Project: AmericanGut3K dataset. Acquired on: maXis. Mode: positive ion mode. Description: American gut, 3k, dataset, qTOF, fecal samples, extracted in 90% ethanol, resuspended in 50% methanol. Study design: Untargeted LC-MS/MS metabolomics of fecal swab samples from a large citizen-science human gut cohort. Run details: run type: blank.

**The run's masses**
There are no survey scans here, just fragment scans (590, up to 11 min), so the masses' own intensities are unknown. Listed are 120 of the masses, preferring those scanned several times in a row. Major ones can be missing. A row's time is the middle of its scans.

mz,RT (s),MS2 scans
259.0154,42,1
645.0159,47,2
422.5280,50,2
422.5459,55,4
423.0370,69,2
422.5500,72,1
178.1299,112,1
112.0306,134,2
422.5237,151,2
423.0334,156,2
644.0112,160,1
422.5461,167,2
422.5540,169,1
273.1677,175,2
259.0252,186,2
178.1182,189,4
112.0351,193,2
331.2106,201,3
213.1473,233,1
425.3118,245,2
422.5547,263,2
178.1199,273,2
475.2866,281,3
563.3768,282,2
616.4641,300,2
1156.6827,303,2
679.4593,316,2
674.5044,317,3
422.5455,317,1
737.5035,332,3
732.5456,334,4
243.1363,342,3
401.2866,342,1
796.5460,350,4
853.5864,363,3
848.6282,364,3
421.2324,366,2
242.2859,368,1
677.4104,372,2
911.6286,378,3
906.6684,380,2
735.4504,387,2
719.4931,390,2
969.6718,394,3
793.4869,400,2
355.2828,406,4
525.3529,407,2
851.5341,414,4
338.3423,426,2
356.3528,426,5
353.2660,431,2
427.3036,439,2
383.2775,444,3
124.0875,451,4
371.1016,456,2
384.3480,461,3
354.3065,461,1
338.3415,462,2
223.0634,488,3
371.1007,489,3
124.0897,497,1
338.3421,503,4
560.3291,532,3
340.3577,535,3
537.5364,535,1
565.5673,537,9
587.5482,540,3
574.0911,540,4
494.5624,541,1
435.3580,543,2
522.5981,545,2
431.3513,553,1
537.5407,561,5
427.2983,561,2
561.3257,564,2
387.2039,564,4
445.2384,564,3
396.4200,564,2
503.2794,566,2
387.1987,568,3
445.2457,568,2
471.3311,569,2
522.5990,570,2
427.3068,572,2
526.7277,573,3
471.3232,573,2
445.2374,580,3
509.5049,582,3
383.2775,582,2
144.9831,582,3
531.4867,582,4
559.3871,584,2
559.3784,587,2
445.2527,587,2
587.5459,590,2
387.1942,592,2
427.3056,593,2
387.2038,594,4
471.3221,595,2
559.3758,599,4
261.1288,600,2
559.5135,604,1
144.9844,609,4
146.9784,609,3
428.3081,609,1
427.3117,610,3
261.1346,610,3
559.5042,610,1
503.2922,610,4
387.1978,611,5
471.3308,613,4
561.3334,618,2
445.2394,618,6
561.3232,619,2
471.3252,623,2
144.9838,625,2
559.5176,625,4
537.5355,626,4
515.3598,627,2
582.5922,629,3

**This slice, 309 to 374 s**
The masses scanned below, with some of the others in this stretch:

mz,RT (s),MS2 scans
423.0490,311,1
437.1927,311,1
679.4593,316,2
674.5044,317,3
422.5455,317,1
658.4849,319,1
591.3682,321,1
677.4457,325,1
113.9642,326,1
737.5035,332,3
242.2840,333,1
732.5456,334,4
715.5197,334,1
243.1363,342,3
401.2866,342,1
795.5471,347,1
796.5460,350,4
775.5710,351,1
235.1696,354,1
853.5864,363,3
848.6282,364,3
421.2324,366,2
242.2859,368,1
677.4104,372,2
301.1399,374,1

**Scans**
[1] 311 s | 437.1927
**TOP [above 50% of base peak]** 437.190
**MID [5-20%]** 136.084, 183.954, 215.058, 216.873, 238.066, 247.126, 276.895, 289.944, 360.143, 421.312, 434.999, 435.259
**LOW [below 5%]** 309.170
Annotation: Best ion formula, uncertain: C24H30NaO6+. This scan alone may not settle the call.

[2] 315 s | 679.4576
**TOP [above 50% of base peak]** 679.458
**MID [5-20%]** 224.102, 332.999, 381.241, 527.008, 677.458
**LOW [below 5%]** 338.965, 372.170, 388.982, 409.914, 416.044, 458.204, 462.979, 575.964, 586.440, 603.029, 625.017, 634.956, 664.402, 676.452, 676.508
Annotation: Best ion formula, uncertain: C33H68NaO12+. Another ion of the same compound would help confirm this.

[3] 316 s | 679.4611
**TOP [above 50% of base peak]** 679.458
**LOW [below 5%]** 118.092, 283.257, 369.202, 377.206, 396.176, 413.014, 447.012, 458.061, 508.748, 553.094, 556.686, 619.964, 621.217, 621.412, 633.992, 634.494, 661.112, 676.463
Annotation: Best ion formula, uncertain: C33H68NaO12+. Another ion of the same compound would help confirm this.

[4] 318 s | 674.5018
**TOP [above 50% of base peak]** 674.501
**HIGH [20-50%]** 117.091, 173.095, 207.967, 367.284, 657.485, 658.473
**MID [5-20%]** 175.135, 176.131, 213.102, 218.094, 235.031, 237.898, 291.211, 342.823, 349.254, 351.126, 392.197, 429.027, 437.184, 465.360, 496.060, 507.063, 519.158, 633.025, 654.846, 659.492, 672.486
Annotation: Ion formula C33H72NO12+; adduct and structure open. This scan alone may not settle the call.

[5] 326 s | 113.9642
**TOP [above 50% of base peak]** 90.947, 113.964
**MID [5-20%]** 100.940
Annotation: Reads as iron adduct ion (FeC2H4NO+). This scan alone may not settle the call.

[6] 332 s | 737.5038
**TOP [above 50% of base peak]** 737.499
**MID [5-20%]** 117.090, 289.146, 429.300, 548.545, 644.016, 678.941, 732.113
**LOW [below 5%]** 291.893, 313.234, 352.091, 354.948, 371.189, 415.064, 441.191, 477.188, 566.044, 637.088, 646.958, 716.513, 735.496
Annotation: Best ion formula, uncertain: C36H74NaO13+. Another ion of the same compound would help confirm this.

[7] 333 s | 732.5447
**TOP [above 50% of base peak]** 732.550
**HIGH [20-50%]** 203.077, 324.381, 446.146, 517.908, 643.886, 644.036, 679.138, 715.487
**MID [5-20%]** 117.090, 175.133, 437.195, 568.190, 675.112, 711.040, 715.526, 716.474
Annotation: Best ion formula, uncertain: C36H78NO13+. This scan alone may not settle the call. Some main peaks are unassigned, so the spectrum may be mixed.

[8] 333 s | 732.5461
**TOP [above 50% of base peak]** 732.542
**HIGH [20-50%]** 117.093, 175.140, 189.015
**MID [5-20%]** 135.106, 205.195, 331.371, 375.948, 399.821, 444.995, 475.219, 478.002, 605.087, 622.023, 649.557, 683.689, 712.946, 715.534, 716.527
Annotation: Best ion formula, uncertain: C36H78NO13+. This scan alone may not settle the call. Some main peaks are unassigned, so the spectrum may be mixed.

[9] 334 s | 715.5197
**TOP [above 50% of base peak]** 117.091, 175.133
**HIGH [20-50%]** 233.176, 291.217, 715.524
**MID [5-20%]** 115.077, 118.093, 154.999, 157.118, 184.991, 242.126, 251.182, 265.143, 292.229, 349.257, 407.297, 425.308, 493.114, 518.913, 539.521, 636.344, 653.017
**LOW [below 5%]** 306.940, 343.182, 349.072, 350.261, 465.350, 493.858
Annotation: [M+H]+ of C36H74O13; best candidate, uncertain: PPG (12), CC(O)COC(C)COC(C)COC(C)COC(C)COC(C)COC(C)COC(C)COC(C)COC(C)COC(C)COC(C)CO. Class: Organooxygen compounds.
Ranked candidates for C36H74O13 [M+H]+:
  PPG (12), CC(O)COC(C)COC(C)COC(C)COC(C)COC(C)COC(C)COC(C)COC(C)COC(C)COC(C)COC(C)CO (0.70)
  something else (0.30)
Peak formulas, by exact mass:
  715.524 = precursor
  425.308 = C21H45O8+
  407.297 = C21H43O7+
  349.257 = C18H37O6+
  291.217 = C15H31O5+
  265.143 = C15H21O4+
  233.176 = C12H25O4+
  175.133 = C9H19O3+
  117.091 = C6H13O2+

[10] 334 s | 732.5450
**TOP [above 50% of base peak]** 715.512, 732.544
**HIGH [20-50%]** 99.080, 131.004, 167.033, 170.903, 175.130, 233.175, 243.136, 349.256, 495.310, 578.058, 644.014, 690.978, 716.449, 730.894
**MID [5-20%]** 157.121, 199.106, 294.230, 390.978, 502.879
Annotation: Elutes with scan 9, and the two masses fit one molecule, C36H74O13, as [M+H]+ there and [M+NH4]+ here. The ion is then C36H78NO13+.

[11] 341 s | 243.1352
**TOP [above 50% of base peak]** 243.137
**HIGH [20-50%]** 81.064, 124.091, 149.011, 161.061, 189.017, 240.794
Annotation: Best ion formula, uncertain: C14H20NaO2+. This scan alone may not settle the call.

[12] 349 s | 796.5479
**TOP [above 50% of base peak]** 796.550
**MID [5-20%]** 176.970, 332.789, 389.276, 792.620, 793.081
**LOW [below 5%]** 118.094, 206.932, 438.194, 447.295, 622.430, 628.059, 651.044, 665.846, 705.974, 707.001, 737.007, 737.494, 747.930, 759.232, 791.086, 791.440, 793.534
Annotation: Best ion formula, uncertain: C42H80NNaO9P+. Another ion of the same compound would help confirm this.

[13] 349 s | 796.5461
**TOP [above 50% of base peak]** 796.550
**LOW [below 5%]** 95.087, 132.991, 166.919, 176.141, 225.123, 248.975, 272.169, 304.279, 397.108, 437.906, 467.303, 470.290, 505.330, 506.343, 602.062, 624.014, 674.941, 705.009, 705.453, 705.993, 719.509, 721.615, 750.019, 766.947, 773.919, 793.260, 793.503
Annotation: Best ion formula, uncertain: C42H80NNaO9P+. Another ion of the same compound would help confirm this.

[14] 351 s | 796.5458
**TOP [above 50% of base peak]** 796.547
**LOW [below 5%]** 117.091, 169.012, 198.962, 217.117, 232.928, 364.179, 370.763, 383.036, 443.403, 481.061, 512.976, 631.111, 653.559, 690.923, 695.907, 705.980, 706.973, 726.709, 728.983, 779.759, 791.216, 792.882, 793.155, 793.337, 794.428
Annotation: Best ion formula, uncertain: C42H80NNaO9P+. Another ion of the same compound would help confirm this.

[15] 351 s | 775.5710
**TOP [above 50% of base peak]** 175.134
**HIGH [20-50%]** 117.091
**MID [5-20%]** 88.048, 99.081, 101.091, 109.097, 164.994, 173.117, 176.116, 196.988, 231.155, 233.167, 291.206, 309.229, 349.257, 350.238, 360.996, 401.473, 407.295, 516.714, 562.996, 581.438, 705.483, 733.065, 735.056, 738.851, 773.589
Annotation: Low-mass fragments fit 173.117 C9H17O3+, 117.091 C6H13O2+, 99.081 C6H11O+. No formula scored well. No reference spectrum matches.

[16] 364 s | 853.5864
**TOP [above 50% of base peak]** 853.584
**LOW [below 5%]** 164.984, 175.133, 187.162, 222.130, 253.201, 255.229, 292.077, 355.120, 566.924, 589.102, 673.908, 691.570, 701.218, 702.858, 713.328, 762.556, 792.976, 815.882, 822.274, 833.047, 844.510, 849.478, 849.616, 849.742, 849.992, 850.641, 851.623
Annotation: Best ion formula, uncertain: C42H86NaO15+. Another ion of the same compound would help confirm this.

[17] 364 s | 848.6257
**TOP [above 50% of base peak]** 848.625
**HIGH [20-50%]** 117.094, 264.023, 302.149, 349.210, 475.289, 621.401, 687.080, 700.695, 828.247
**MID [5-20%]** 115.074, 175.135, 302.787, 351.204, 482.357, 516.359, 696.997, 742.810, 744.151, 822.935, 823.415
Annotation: Best ion formula, uncertain: C42H90NO15+. This scan alone may not settle the call. Some main peaks are unassigned, so the spectrum may be mixed.

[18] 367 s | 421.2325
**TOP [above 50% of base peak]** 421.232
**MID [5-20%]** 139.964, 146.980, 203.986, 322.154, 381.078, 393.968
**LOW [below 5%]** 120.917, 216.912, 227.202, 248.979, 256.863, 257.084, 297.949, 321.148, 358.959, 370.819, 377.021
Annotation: Ion formula C18H39NaO7P+; adduct and structure open. This scan alone may not settle the call.

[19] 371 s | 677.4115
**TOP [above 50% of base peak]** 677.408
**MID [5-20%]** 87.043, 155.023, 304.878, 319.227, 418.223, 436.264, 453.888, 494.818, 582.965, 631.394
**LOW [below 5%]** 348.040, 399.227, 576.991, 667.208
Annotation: Best ion formula, uncertain: C34H61O13+. This scan alone may not settle the call.

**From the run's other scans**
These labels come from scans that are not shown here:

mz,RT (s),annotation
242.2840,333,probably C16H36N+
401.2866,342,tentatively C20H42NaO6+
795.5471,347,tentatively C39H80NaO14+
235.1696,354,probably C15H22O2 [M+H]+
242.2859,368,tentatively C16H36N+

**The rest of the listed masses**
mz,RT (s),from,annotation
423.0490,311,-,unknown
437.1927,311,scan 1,tentatively C24H30NaO6+
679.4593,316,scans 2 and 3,tentatively C33H68NaO12+
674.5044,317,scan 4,probably C33H72NO12+
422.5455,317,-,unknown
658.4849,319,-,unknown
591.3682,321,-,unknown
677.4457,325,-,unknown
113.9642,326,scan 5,probably an iron adduct ion
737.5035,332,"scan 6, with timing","probably [M+Na]+ of the molecule that gives 715.5197 (tentatively PPG (12)), usually a lab contaminant"
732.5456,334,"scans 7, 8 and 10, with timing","probably [M+NH4]+ of the molecule that gives 715.5197 (tentatively PPG (12)), usually a lab contaminant"
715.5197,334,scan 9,"tentatively PPG (12), C36H74O13 [M+H]+, usually a lab contaminant"
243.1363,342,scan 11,tentatively C14H20NaO2+
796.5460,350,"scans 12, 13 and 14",tentatively C42H80NNaO9P+
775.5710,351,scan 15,unknown
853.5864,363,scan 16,tentatively C42H86NaO15+
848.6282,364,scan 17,tentatively C42H90NO15+ (the spectrum may be mixed)
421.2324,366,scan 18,probably C18H39NaO7P+
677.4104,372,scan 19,tentatively C34H61O13+
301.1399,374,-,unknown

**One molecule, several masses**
- At 334 s, 3 masses probably come from one molecule, tentatively PPG (12) (C36H74O13), usually a lab contaminant: 715.5197 [M+H]+, 737.5035 [M+Na]+ and 732.5456 [M+NH4]+.